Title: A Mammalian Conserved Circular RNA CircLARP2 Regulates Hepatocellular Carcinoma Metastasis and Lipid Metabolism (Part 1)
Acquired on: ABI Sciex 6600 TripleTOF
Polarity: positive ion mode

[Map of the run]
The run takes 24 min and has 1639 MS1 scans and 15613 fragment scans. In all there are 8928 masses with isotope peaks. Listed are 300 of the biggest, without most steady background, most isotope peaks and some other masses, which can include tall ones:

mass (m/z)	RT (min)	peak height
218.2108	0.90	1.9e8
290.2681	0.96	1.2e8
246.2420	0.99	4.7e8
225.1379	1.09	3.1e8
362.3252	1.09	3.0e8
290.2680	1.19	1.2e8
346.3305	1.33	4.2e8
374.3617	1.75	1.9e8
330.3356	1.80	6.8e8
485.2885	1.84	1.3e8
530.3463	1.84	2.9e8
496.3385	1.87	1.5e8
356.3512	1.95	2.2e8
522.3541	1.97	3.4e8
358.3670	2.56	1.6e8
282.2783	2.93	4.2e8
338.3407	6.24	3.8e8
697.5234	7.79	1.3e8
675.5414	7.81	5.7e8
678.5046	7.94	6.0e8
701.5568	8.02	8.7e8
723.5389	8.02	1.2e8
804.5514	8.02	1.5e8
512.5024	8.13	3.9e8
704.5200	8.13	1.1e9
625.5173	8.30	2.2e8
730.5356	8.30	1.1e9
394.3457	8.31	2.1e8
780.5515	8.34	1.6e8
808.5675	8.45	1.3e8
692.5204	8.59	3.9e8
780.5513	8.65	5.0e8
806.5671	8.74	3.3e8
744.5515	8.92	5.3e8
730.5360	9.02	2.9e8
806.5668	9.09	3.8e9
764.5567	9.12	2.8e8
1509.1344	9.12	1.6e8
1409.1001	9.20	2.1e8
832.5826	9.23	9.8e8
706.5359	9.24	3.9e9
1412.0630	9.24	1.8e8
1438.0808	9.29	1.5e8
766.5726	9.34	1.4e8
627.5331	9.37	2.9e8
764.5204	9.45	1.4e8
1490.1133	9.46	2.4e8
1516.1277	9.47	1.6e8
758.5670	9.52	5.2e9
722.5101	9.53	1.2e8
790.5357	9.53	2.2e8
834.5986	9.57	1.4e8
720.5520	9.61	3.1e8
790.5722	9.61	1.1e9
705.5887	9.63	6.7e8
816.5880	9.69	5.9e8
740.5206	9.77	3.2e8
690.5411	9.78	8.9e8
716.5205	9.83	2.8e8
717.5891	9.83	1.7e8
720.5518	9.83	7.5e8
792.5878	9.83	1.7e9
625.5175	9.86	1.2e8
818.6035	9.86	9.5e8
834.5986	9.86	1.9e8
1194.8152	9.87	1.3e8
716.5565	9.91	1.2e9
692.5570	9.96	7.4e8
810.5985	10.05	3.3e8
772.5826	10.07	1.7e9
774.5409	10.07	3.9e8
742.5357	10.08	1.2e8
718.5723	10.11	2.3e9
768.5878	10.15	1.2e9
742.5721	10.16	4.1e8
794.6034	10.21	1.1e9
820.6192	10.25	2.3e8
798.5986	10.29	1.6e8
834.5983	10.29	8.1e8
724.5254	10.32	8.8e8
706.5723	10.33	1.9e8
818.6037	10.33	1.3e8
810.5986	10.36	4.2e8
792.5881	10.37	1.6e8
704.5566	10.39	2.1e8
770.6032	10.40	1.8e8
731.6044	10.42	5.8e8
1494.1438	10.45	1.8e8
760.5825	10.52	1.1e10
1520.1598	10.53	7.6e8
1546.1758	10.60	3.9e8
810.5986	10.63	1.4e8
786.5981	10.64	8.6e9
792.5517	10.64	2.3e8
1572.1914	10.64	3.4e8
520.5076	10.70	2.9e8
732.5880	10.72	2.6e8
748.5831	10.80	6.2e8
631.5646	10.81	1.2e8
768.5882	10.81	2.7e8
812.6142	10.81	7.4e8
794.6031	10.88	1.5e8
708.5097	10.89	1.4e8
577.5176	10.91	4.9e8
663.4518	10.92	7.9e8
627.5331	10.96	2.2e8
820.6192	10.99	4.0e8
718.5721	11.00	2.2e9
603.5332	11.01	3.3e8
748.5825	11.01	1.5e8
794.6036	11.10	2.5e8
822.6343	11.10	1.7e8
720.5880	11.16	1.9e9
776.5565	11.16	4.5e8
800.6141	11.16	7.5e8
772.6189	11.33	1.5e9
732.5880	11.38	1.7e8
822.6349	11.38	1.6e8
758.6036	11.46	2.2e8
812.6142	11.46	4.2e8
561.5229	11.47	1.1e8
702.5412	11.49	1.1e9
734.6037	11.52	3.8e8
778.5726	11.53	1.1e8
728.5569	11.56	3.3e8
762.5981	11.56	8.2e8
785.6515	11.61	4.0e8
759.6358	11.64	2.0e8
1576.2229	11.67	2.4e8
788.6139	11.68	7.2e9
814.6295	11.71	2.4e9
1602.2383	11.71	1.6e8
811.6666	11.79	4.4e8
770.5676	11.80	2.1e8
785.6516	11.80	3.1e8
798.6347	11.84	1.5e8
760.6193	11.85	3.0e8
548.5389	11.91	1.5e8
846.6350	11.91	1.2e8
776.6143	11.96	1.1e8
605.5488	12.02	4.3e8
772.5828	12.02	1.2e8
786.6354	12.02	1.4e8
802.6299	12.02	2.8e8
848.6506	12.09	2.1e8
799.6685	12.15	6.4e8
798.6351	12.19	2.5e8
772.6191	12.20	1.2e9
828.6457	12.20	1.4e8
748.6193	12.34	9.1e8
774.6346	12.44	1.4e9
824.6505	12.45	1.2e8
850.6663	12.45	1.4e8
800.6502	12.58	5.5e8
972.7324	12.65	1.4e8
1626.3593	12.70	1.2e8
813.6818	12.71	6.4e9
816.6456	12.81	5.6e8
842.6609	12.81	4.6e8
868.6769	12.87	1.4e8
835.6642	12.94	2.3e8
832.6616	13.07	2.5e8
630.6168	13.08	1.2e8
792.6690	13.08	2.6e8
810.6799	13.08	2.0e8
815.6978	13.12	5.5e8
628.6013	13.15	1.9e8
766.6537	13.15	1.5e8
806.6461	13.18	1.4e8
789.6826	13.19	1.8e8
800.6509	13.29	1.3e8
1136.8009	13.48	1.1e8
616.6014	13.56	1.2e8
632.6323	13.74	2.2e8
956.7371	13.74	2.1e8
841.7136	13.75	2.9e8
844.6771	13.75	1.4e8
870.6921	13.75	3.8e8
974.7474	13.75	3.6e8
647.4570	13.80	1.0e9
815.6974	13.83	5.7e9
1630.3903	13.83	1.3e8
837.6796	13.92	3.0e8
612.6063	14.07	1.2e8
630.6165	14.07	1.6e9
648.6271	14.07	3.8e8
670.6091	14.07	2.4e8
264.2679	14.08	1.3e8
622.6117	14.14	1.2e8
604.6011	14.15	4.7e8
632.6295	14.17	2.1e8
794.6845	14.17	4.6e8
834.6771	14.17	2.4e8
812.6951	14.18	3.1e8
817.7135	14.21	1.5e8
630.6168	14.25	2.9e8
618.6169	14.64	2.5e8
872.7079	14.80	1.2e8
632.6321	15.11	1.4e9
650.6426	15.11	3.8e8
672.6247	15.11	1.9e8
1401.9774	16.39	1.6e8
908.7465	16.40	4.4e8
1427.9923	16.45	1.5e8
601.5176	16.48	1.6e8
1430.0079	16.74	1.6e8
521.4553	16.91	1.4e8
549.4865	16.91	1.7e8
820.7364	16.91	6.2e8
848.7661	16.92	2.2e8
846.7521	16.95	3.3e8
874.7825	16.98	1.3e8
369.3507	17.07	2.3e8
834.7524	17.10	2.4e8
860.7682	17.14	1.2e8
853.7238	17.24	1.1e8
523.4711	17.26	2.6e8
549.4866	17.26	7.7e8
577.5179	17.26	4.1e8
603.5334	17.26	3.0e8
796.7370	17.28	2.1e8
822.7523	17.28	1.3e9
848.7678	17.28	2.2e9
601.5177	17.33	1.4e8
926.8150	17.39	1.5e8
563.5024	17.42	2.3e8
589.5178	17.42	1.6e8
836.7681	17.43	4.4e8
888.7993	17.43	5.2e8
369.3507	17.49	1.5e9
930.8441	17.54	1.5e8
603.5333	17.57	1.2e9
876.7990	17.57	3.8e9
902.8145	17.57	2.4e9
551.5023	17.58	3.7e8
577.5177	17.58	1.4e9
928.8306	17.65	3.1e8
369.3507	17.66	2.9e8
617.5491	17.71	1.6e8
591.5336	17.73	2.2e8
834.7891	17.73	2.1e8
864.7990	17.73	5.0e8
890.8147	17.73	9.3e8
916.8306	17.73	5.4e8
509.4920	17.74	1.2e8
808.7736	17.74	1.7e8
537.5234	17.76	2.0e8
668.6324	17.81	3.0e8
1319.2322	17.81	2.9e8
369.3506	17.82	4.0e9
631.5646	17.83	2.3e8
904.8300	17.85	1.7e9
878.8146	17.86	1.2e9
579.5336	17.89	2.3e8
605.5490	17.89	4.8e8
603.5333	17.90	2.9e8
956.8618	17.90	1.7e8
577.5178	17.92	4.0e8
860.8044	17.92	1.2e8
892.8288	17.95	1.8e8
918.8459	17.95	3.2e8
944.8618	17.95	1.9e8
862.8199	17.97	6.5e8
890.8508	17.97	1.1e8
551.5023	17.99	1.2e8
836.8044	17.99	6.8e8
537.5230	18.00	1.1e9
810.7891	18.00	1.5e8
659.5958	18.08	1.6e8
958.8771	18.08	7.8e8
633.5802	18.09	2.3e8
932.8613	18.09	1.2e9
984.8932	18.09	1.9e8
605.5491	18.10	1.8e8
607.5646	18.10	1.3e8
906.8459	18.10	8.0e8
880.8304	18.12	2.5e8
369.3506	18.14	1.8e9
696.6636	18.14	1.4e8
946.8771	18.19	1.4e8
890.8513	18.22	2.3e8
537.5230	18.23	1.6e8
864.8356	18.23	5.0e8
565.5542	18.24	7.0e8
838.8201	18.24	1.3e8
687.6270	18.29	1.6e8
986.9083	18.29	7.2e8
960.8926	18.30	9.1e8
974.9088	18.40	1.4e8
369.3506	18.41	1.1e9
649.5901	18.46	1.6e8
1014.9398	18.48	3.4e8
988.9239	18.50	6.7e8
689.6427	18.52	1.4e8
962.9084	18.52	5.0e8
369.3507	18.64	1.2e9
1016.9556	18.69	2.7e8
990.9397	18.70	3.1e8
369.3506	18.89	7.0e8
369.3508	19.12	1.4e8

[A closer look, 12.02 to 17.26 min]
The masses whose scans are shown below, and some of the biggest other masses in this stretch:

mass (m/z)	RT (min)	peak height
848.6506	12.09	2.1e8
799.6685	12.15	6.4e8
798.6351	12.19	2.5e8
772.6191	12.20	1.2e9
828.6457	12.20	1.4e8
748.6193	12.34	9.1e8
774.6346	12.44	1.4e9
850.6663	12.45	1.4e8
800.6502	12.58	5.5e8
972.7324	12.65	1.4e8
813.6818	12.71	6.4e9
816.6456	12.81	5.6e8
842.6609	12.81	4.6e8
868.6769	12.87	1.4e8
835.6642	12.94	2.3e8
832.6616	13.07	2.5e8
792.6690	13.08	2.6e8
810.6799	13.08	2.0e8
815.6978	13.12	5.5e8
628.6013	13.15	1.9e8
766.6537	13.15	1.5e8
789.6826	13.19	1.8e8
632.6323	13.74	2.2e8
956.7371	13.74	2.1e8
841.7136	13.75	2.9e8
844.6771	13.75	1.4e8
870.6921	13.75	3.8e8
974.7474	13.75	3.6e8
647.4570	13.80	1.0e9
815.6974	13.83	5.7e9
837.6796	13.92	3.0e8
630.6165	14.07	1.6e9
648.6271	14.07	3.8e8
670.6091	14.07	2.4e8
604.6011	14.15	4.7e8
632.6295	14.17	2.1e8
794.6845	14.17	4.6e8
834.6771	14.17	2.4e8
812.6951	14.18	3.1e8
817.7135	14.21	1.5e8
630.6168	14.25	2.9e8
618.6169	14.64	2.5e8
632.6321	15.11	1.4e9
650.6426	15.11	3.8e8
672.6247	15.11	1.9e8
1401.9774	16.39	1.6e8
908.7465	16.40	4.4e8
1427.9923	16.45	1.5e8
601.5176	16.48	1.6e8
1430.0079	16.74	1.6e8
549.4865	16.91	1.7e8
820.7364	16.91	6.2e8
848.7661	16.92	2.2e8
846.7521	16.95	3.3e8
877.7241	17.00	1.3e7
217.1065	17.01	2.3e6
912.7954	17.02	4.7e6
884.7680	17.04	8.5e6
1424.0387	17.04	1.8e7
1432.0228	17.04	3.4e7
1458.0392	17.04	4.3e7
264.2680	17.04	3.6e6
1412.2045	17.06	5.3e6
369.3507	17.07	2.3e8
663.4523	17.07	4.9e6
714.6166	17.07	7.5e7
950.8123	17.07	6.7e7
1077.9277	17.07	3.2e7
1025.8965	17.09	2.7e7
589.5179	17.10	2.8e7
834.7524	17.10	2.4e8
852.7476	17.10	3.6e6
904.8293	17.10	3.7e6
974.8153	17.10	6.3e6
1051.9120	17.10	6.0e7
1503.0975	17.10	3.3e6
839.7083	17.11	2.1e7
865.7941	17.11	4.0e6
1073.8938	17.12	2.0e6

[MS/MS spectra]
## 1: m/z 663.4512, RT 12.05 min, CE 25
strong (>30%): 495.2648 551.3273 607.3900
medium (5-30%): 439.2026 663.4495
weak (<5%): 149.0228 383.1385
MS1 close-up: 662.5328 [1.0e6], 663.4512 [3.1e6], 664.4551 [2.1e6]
C42H63O4P, seen as [M+H]+. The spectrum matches Tris(2,4-di-tert-butylphenyl)phosphate, c1cc(OP(=O)(Oc2ccc(C(C)(C)C)cc2C(C)(C)C)Oc2ccc(C(C)(C)C)cc2C(C)(C)C)c(C(C)(C)C)cc1C(C)(C)C (MSI level 2). Belongs to Organic acids and derivatives / Organic phosphoric acids and derivatives.
Peak formulas, by exact mass:
m/z 439.2026 C26H32O4P+
m/z 495.2648 C30H40O4P+
m/z 551.3273 C34H48O4P+
m/z 607.3900 C38H56O4P+
m/z 663.4495 C42H64O4P+ precursor

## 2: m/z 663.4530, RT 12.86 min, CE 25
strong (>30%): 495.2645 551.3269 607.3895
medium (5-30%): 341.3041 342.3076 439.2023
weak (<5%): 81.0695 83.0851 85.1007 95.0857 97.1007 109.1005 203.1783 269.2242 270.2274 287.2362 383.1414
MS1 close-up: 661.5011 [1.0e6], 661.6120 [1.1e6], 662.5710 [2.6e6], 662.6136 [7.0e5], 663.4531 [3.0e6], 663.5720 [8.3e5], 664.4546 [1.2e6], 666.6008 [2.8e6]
[M+H]+ of C42H63O4P; best candidate, uncertain: Tris(2,4-di-tert-butylphenyl)phosphate, CC(C)(C)c1ccc(OP(=O)(Oc2ccc(C(C)(C)C)cc2C(C)(C)C)Oc2ccc(C(C)(C)C)cc2C(C)(C)C)c(C(C)(C)C)c1.

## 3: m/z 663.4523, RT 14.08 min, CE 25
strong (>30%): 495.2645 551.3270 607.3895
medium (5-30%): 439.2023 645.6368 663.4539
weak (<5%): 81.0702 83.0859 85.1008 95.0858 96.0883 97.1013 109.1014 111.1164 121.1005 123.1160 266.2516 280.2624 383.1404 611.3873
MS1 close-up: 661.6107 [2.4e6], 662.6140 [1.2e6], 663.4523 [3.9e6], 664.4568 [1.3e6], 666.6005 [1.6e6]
Ion formula C42H64O4P+; adduct and structure open.

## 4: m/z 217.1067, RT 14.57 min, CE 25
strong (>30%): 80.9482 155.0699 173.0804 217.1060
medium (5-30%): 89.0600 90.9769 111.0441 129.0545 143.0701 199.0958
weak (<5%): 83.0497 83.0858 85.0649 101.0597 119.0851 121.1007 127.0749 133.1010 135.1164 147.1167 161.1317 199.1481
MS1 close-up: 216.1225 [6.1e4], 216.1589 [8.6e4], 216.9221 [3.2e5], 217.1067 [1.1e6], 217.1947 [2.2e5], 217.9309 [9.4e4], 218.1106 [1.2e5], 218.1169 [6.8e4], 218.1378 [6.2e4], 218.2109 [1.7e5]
Ion C10H17O5+, likely [M+H]+ of C10H16O5; structure open. Confidence 0.80.
Peak formulas, by exact mass:
m/z 83.0497 C5H7O+
m/z 89.0600 C4H9O2+
m/z 101.0597 C5H9O2+
m/z 111.0441 C6H7O2+
m/z 129.0545 C6H9O3+
m/z 143.0701 C7H11O3+
m/z 155.0699 C8H11O3+
m/z 173.0804 C8H13O4+
m/z 199.0958 C10H15O4+
m/z 217.1060 C10H17O5+ precursor
Structure candidates, most likely first:
Lactone G (AA-DEG), O=C1CCCCC(=O)OCCOCCO1 as [M+H]+, p=29%
bis(2-hydroxyethyl) hexanedioate, O=C(CCCCC(=O)OCCO)OCCO as [M+H-H2O]+, p=5%
something else, p=66%

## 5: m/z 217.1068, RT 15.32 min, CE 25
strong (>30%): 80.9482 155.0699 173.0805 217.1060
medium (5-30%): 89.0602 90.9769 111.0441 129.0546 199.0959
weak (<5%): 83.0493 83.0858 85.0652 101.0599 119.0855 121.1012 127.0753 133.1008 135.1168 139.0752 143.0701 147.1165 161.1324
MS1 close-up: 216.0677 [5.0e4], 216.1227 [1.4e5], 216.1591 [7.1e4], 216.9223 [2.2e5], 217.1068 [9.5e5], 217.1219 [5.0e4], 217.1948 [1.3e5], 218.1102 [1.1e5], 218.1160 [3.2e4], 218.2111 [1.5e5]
Ion C10H17O5+, likely [M+H]+ of C10H16O5; structure open. Confidence 0.79.
Peak formulas, by exact mass:
m/z 83.0858 C6H11+
m/z 89.0602 C4H9O2+
m/z 101.0599 C5H9O2+
m/z 111.0441 C6H7O2+
m/z 121.1012 C9H13+
m/z 129.0546 C6H9O3+
m/z 143.0701 C7H11O3+
m/z 155.0699 C8H11O3+
m/z 173.0805 C8H13O4+
m/z 199.0959 C10H15O4+
m/z 217.1060 C10H17O5+ precursor
Structure candidates, most likely first:
Lactone G (AA-DEG), O=C1CCCCC(=O)OCCOCCO1 as [M+H]+, p=29%
bis(2-hydroxyethyl) hexanedioate, O=C(CCCCC(=O)OCCO)OCCO as [M+H-H2O]+, p=5%
something else, p=66%

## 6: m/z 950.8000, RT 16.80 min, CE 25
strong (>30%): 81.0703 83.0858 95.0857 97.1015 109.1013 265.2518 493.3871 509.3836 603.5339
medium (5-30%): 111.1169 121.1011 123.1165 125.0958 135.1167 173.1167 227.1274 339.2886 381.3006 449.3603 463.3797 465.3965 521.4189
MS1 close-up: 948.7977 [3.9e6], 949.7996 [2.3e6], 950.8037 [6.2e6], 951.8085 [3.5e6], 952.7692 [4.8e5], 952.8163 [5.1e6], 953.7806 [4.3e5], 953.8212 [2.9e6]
Tentative composition C57H108NO9+. Confidence 0.77.
Peak formulas, by exact mass:
m/z 81.0703 C6H9+
m/z 83.0858 C6H11+
m/z 95.0857 C7H11+
m/z 97.1015 C7H13+
m/z 109.1013 C8H13+
m/z 111.1169 C8H15+
m/z 121.1011 C9H13+
m/z 123.1165 C9H15+
m/z 125.0958 C8H13O+
m/z 135.1167 C10H15+
m/z 173.1167 C9H17O3+
m/z 227.1274 C12H19O4+
m/z 265.2518 C18H33O+
m/z 339.2886 C21H39O3+
m/z 381.3006 C23H41O4+
m/z 463.3797 C29H51O4+
m/z 465.3965 C32H51NO+•
m/z 509.3836 C30H53O6+
m/z 603.5339 C39H71O4+

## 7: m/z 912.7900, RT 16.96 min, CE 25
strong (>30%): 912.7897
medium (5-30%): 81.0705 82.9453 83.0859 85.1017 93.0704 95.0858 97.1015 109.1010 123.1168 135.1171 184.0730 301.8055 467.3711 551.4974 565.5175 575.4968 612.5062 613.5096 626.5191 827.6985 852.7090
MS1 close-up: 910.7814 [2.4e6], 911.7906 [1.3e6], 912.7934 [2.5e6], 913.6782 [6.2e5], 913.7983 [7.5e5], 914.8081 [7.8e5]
Small ions: 135.1171 C10H15+, 123.1168 C9H15+, 109.1010 C8H13+, 97.1015 C7H13+, 95.0858 C7H11+, 93.0704 C7H9+, 85.1017 C6H13+, 83.0859 C6H11+. Formula: undetermined. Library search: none.

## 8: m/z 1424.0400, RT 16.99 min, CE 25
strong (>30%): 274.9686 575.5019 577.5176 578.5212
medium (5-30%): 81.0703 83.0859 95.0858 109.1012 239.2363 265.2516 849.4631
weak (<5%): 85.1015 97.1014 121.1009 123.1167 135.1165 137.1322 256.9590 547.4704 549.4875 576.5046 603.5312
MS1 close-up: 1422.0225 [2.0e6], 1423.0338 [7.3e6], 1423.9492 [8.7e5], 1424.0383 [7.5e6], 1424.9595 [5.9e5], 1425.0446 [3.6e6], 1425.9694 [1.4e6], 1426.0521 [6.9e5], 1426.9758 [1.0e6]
Tentative composition C77H150NO17P2+. What was isolated is the M+1 isotope of that ion.

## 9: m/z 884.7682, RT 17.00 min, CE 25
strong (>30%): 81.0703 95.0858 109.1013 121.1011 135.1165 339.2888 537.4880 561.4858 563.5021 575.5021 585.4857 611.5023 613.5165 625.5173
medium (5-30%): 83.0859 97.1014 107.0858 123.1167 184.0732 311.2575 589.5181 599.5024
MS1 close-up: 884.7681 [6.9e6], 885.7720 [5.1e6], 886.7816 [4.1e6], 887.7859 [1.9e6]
Ion C56H102NO6+, likely [M+NH4]+ of C56H98O6; structure open. Confidence 0.99. Likely class: Glycerolipids.
Peak formulas, by exact mass:
m/z 81.0703 C6H9+
m/z 83.0859 C6H11+
m/z 95.0858 C7H11+
m/z 97.1014 C7H13+
m/z 107.0858 C8H11+
m/z 109.1013 C8H13+
m/z 121.1011 C9H13+
m/z 123.1167 C9H15+
m/z 135.1165 C10H15+
m/z 311.2575 C19H35O3+
m/z 339.2888 C21H39O3+
m/z 537.4880 C34H65O4+
m/z 563.5021 C36H67O4+
m/z 575.5021 C37H67O4+
m/z 589.5181 C38H69O4+
m/z 599.5024 C39H67O4+
m/z 611.5023 C40H67O4+

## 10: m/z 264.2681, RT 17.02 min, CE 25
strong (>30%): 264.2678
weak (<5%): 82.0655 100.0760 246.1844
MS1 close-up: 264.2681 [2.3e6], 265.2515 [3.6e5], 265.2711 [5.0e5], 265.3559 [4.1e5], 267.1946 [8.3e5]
Tentative composition C18H34N+.

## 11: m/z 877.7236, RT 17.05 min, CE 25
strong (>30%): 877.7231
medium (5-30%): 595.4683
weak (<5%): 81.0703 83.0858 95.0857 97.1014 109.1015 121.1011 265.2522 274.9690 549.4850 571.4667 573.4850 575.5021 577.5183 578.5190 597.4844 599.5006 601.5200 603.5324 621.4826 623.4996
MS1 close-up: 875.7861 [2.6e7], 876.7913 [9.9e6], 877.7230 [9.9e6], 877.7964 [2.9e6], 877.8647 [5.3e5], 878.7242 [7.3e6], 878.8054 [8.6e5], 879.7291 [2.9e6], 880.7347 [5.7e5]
Ion C55H98NaO6+, likely [M+Na]+ of C55H98O6; structure open. Confidence 0.92. Likely class: Glycerolipids.
Peak formulas, by exact mass:
m/z 81.0703 C6H9+
m/z 83.0858 C6H11+
m/z 95.0857 C7H11+
m/z 97.1014 C7H13+
m/z 109.1015 C8H13+
m/z 121.1011 C9H13+
m/z 265.2522 C18H33O+
m/z 549.4850 C33H66NaO4+
m/z 573.4850 C35H66NaO4+
m/z 595.4683 C37H64NaO4+
m/z 597.4844 C37H66NaO4+
m/z 599.5006 C37H68NaO4+
m/z 601.5200 C39H69O4+
m/z 603.5324 C37H72NaO4+
m/z 623.4996 C39H68NaO4+
m/z 877.7231 C55H98NaO6+ precursor

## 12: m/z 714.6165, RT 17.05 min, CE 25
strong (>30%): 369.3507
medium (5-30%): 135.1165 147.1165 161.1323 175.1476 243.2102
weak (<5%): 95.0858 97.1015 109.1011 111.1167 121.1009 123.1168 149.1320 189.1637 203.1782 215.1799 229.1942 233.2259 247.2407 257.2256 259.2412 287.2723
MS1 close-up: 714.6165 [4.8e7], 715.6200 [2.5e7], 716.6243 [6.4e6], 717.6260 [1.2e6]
Lipid: CE 22:6 (C49H76O2, [M+NH4]+).
Peak formulas, by exact mass:
m/z 95.0858 C7H11+
m/z 109.1011 C8H13+
m/z 135.1165 C10H15+
m/z 147.1165 C11H15+
m/z 149.1320 C11H17+
m/z 161.1323 C12H17+
m/z 175.1476 C13H19+
m/z 189.1637 C14H21+
m/z 233.2259 C17H29+
m/z 243.2102 C18H27+
m/z 369.3507 C27H45+

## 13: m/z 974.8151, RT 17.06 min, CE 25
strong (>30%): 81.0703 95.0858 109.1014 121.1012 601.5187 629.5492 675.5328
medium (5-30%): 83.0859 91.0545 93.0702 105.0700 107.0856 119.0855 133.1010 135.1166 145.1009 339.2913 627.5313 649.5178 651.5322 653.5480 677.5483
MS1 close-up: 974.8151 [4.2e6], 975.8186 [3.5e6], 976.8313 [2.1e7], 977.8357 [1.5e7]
Ion formula C63H108NO6+; adduct and structure open. Confidence 1.00. Likely class: Glycerolipids.
Peak formulas, by exact mass:
m/z 81.0703 C6H9+
m/z 83.0859 C6H11+
m/z 91.0545 C7H7+
m/z 93.0702 C7H9+
m/z 95.0858 C7H11+
m/z 105.0700 C8H9+
m/z 107.0856 C8H11+
m/z 109.1014 C8H13+
m/z 119.0855 C9H11+
m/z 121.1012 C9H13+
m/z 133.1010 C10H13+
m/z 135.1166 C10H15+
m/z 145.1009 C11H13+
m/z 339.2913 C24H37N+•
m/z 601.5187 C39H69O4+
m/z 629.5492 C41H73O4+
m/z 649.5178 C43H69O4+

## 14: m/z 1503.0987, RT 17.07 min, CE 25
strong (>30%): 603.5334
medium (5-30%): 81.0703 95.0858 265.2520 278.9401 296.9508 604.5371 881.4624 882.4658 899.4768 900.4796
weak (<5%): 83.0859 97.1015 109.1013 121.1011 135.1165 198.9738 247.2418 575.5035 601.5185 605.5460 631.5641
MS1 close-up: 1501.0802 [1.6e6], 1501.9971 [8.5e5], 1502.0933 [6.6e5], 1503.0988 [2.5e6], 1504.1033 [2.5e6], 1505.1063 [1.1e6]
Tentative composition C83H158NO17P2+. Much of the strong signal is not assigned to this ion.

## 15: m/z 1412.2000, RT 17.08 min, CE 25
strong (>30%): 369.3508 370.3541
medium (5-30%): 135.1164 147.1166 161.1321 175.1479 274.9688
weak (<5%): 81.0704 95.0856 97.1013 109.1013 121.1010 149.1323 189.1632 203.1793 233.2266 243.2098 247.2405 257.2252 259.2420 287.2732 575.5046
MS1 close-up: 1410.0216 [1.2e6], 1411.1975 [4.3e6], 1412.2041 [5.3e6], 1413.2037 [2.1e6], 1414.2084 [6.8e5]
Small ions: 161.1321 C12H17+, 147.1166 C11H15+, 135.1164 C10H15+. Formula: undetermined. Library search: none.

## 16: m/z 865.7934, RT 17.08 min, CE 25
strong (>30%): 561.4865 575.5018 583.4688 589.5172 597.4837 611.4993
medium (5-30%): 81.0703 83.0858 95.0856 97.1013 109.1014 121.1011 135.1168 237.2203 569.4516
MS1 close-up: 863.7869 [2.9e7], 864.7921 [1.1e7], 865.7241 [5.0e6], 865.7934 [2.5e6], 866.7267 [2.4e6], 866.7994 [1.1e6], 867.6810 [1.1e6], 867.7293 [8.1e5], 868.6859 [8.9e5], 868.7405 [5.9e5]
Small ions: 135.1168 C10H15+, 121.1011 C9H13+, 109.1014 C8H13+, 97.1013 C7H13+, 95.0856 C7H11+, 83.0858 C6H11+, 81.0703 C6H9+. Formula: undetermined. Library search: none. The spectrum may be mixed.

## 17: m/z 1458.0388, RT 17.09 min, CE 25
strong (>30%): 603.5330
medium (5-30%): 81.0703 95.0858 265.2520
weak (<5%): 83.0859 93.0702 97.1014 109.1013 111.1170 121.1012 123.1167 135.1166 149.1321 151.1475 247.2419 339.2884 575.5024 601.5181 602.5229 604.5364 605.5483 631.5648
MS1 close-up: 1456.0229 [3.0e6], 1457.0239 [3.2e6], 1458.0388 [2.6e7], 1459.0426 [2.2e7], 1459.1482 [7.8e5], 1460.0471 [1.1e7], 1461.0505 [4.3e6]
Ion formula C81H151O17P2+; adduct and structure open. Much of the strong signal is not assigned to this ion.

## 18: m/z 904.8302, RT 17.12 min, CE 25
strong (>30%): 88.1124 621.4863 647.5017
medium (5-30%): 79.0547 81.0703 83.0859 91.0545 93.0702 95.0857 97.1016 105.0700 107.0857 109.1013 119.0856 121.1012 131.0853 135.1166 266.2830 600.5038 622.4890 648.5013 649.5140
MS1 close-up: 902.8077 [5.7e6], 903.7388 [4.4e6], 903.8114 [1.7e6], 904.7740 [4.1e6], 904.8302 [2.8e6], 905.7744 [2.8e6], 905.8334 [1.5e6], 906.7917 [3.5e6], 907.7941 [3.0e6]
Tentative composition C57H110NO6+. The call may need more than this one scan. The spectrum may be mixed.

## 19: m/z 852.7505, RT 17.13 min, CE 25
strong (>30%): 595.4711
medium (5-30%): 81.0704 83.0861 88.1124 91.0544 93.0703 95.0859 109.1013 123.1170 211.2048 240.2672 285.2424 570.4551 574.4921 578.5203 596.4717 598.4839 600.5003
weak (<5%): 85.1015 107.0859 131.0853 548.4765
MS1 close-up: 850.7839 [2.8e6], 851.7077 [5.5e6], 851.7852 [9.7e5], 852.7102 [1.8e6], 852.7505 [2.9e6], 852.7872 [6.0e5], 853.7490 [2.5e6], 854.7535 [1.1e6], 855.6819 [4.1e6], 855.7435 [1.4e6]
Small ions: 123.1170 C9H15+, 109.1013 C8H13+, 95.0859 C7H11+, 93.0703 C7H9+, 91.0544 C7H7+, 88.1124 C5H14N+, 83.0861 C6H11+, 81.0704 C6H9+. Formula: undetermined. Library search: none.

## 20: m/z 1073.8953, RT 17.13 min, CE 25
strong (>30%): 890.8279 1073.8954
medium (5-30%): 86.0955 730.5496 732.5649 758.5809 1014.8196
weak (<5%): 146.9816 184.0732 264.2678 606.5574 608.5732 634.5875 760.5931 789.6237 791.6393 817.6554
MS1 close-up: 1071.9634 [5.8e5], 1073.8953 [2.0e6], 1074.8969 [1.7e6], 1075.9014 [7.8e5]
Tentative composition C63H123N2NaO7P+. This ion alone may not settle the call.

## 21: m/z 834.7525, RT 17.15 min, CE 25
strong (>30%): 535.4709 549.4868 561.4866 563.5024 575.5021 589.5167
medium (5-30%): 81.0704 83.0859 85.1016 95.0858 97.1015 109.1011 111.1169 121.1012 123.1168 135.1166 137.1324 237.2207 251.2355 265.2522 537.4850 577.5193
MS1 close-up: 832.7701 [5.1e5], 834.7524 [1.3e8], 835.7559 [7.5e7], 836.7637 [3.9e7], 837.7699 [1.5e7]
[M+NH4]+ of TG 49:2, C52H96O6 (rule-based lipid annotation).
Peak formulas, by exact mass:
m/z 81.0704 C6H9+
m/z 83.0859 C6H11+
m/z 85.1016 C6H13+
m/z 95.0858 C7H11+
m/z 97.1015 C7H13+
m/z 109.1011 C8H13+
m/z 111.1169 C8H15+
m/z 121.1012 C9H13+
m/z 123.1168 C9H15+
m/z 135.1166 C10H15+
m/z 137.1324 C10H17+
m/z 237.2207 C16H29O+
m/z 265.2522 C18H33O+
m/z 535.4709 C34H63O4+
m/z 549.4868 C35H65O4+
m/z 561.4866 C36H65O4+
m/z 563.5024 C36H67O4+
m/z 575.5021 C37H67O4+
m/z 577.5193 C37H69O4+

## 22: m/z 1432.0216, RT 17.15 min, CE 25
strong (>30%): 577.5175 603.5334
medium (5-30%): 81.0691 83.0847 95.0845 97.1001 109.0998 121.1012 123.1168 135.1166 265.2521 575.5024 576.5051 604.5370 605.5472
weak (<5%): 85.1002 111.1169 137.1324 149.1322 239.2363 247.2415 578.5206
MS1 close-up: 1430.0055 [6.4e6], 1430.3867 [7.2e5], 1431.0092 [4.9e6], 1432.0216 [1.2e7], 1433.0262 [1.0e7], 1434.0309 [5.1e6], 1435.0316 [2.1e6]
Tentative composition C79H149O17P2+. This ion alone may not settle the call. Much of the strong signal is not assigned to this ion.

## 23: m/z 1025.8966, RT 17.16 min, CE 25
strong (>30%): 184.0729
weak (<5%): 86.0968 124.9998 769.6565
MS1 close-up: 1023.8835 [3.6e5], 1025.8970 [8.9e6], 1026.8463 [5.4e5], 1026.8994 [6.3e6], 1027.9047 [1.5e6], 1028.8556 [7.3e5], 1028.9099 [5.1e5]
[M+H]+ of C61H121N2O7P; a weak lead is CCCCCCCCCCCCC=CC(OC(=O)CCCCCCCCCCCCCCCCCCCCC)C(COP(=O)(O)OCC[N+](C)(C)C)NC(=O)CCCCCCCCCCCCCCCC or something close to it. Confidence 0.51. Likely class: Organonitrogen compounds.
Peak formulas, by exact mass:
m/z 184.0729 C5H15NO4P+

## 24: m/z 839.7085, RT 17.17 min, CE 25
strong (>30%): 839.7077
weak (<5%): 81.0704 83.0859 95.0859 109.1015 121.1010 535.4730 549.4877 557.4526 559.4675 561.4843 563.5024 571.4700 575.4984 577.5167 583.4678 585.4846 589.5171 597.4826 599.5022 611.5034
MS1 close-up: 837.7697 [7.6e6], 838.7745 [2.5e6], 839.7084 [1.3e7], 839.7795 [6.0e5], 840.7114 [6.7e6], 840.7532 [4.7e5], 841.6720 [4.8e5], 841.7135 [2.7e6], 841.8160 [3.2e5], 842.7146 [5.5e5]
Elutes with scan 21, and together they fit one molecule, C52H96O6, as [M+NH4]+ there and [M+Na]+ here. The ion is then C52H96NaO6+.
Peak formulas, by exact mass:
m/z 81.0704 C6H9+
m/z 83.0859 C6H11+
m/z 95.0859 C7H11+
m/z 109.1015 C8H13+
m/z 121.1010 C9H13+
m/z 535.4730 C34H63O4+
m/z 549.4877 C35H65O4+
m/z 557.4526 C34H62NaO4+
m/z 561.4843 C34H66NaO4+
m/z 571.4700 C35H64NaO4+
m/z 577.5167 C35H70NaO4+
m/z 585.4846 C36H66NaO4+
m/z 589.5171 C36H70NaO4+
m/z 839.7077 C52H96NaO6+ precursor

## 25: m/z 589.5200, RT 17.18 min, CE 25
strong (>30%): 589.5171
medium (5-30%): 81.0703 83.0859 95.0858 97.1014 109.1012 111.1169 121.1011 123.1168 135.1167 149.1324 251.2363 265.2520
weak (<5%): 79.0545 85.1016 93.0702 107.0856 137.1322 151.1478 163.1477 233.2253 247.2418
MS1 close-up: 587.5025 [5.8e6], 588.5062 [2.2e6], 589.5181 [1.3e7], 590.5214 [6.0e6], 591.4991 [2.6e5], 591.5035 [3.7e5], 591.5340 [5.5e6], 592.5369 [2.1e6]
Tentative composition C38H69O4+.
Peak formulas, by exact mass:
m/z 79.0545 C6H7+
m/z 81.0703 C6H9+
m/z 83.0859 C6H11+
m/z 85.1016 C6H13+
m/z 93.0702 C7H9+
m/z 95.0858 C7H11+
m/z 97.1014 C7H13+
m/z 107.0856 C8H11+
m/z 109.1012 C8H13+
m/z 111.1169 C8H15+
m/z 121.1011 C9H13+
m/z 123.1168 C9H15+
m/z 135.1167 C10H15+
m/z 137.1322 C10H17+
m/z 149.1324 C11H17+
m/z 151.1478 C11H19+
m/z 163.1477 C12H19+
m/z 247.2418 C18H31+
m/z 251.2363 C17H31O+
m/z 265.2520 C18H33O+
m/z 589.5171 C38H69O4+ precursor

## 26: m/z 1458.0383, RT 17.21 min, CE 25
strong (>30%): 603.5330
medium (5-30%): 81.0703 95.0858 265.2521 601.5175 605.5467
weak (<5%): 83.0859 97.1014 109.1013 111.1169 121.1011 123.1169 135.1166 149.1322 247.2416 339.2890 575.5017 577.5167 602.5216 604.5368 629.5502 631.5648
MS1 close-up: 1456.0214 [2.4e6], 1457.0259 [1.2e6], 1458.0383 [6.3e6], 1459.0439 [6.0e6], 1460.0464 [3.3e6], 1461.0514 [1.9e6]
Ion formula C81H151O17P2+; adduct and structure open. Much of the strong signal is not assigned to this ion.

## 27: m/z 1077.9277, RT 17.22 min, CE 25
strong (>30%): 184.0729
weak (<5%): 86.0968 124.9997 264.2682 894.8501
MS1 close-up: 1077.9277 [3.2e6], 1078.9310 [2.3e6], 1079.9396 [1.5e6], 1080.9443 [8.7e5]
Tentative composition C65H126N2O7P+. Confidence 0.64.
Peak formulas, by exact mass:
m/z 86.0968 C5H12N+
m/z 184.0729 C5H15NO4P+

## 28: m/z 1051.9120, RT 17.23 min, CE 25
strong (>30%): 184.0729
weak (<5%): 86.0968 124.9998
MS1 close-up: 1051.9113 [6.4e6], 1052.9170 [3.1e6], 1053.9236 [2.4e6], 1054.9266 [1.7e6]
Ion C63H124N2O7P+, likely [M+NH4]+ of C63H120NO7P; structure open. Confidence 0.72.
Peak formulas, by exact mass:
m/z 86.0968 C5H12N+
m/z 184.0729 C5H15NO4P+
Structure candidates for C63H123N2O7P [M+H]+, most likely first:
CCCCCCCCC=CCCCCCCCCCCCCCC(=O)OC(C=CCCCCCCCCCCCCC)C(COP(=O)([O-])OCC[N+](C)(C)C)NC(=O)CCCCCCCCCCCCCCC, p=6%
CCCCCCCCC=CCCCCCCCCCCCC(=O)OC(C=CCCCCCCCCCCCCC)C(COP(=O)([O-])OCC[N+](C)(C)C)NC(=O)CCCCCCCCCCCCCCCCC, p=4%
something else, p=90%

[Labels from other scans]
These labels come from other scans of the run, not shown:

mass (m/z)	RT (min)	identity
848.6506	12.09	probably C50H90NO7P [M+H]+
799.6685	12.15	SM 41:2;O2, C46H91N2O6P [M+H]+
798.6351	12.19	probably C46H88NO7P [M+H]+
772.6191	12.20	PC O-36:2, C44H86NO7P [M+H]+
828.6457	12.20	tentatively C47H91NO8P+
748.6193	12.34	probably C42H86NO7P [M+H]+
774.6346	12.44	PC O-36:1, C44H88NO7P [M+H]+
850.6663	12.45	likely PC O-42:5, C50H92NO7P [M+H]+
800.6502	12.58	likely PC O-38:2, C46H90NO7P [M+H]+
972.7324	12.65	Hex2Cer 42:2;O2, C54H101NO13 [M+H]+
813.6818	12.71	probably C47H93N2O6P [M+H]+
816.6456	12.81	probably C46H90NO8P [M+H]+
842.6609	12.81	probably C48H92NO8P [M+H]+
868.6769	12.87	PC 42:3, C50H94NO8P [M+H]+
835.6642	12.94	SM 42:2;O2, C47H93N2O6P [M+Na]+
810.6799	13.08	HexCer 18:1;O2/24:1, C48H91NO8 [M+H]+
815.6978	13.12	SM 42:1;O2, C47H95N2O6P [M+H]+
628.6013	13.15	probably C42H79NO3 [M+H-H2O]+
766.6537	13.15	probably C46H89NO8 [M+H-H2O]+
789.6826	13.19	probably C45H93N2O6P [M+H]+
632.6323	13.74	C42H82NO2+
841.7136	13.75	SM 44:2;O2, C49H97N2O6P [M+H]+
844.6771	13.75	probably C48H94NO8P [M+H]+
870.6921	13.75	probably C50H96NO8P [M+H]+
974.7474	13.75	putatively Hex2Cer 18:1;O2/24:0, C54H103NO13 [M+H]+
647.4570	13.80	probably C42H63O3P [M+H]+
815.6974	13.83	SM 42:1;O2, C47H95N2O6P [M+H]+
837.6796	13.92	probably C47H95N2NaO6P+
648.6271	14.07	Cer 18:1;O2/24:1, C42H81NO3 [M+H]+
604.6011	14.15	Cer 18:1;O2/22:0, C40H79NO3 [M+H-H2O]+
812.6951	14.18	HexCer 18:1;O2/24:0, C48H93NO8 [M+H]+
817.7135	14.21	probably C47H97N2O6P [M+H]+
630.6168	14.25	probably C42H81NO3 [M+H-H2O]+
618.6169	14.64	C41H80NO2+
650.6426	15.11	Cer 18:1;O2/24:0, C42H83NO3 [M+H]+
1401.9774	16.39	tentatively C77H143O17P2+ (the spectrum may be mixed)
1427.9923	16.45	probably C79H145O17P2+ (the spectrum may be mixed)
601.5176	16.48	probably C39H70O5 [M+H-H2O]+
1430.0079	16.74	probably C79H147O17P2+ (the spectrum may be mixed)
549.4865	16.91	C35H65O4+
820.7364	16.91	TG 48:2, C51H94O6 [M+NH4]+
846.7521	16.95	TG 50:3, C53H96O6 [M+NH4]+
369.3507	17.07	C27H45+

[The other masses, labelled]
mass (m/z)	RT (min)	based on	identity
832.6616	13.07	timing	probably [M+Na]+ of the molecule that gives 810.6799 (HexCer 18:1;O2/24:1)
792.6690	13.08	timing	probably [M+H-H2O]+ of the molecule that gives 810.6799 (HexCer 18:1;O2/24:1)
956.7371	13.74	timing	probably [M+H-H2O]+ of the molecule that gives 974.7474 (putatively Hex2Cer 18:1;O2/24:0)
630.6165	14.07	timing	probably [M+H-H2O]+ of the molecule that gives 648.6271 (Cer 18:1;O2/24:1)
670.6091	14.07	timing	probably [M+Na]+ of the molecule that gives 648.6271 (Cer 18:1;O2/24:1)
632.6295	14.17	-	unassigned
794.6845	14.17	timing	probably [M+H-H2O]+ of the molecule that gives 812.6951 (HexCer 18:1;O2/24:0)
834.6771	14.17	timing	probably [M+Na]+ of the molecule that gives 812.6951 (HexCer 18:1;O2/24:0)
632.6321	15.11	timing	probably [M+H-H2O]+ of the molecule that gives 650.6426 (Cer 18:1;O2/24:0)
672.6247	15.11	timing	probably [M+Na]+ of the molecule that gives 650.6426 (Cer 18:1;O2/24:0)
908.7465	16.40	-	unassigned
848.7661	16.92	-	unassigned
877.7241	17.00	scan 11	probably C55H98O6 [M+Na]+
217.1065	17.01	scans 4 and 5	probably C10H16O5 [M+H]+
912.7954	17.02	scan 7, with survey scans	probably an isotope peak of 910.7840
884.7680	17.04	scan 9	probably C56H98O6 [M+NH4]+
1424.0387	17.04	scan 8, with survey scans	probably an isotope peak of 1423.0347
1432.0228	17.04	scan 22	tentatively C79H149O17P2+ (the spectrum may be mixed)
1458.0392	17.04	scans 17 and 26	probably C81H151O17P2+ (the spectrum may be mixed)
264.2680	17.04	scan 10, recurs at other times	tentatively C18H34N+ (perhaps background, or a peak's tail)
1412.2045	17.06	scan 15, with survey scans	probably an isotope peak of 1411.1992
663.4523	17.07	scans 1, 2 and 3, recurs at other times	putatively Tris(2,4-di-tert-butylphenyl)phosphate, C42H63O4P [M+H]+, usually a lab contaminant (perhaps background, or a peak's tail)
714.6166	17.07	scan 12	CE 22:6, C49H76O2 [M+NH4]+
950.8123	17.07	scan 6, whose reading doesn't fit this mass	unassigned
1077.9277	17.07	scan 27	tentatively C65H126N2O7P+
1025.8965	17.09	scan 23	tentatively CCCCCCCCCCCCC=CC(OC(=O)CCCCCCCCCCCCCCCCCCCCC)C(COP(=O)(O)OCC[N+](C)(C)C)NC(=O)CCCCCCCCCCCCCCCC or an isomer, C61H121N2O7P [M+H]+
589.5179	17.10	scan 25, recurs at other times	tentatively C38H69O4+ (perhaps background, or a peak's tail)
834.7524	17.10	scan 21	TG 49:2, C52H96O6 [M+NH4]+
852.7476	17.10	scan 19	unassigned
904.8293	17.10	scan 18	tentatively C57H110NO6+ (the spectrum may be mixed)
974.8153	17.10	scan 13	C63H108NO6+
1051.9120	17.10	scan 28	probably C63H120NO7P [M+NH4]+
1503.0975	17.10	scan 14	tentatively C83H158NO17P2+ (the spectrum may be mixed)
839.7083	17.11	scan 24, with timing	probably [M+Na]+ of the molecule that gives 834.7524 (TG 49:2)
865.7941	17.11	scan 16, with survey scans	probably an isotope peak of 862.7820
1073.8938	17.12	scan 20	tentatively C63H123N2NaO7P+

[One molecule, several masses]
- At 13.08 min, 3 masses probably come from one molecule, HexCer 18:1;O2/24:1 (C48H91NO8): 810.6799 [M+H]+, 832.6616 [M+Na]+ and 792.6690 [M+H-H2O]+.
- At 13.75 min, 2 masses probably come from one molecule, putatively Hex2Cer 18:1;O2/24:0 (C54H103NO13): 974.7474 [M+H]+ and 956.7371 [M+H-H2O]+.
- At 14.07 min, 3 masses probably come from one molecule, Cer 18:1;O2/24:1 (C42H81NO3): 648.6271 [M+H]+, 670.6091 [M+Na]+ and 630.6165 [M+H-H2O]+.
- At 14.18 min, 3 masses probably come from one molecule, HexCer 18:1;O2/24:0 (C48H93NO8): 812.6951 [M+H]+, 834.6771 [M+Na]+ and 794.6845 [M+H-H2O]+.
- At 15.11 min, 3 masses probably come from one molecule, Cer 18:1;O2/24:0 (C42H83NO3): 650.6426 [M+H]+, 672.6247 [M+Na]+ and 632.6321 [M+H-H2O]+.
- At 17.10 min, 2 masses probably come from one molecule, TG 49:2 (C52H96O6): 834.7524 [M+NH4]+ and 839.7083 [M+Na]+.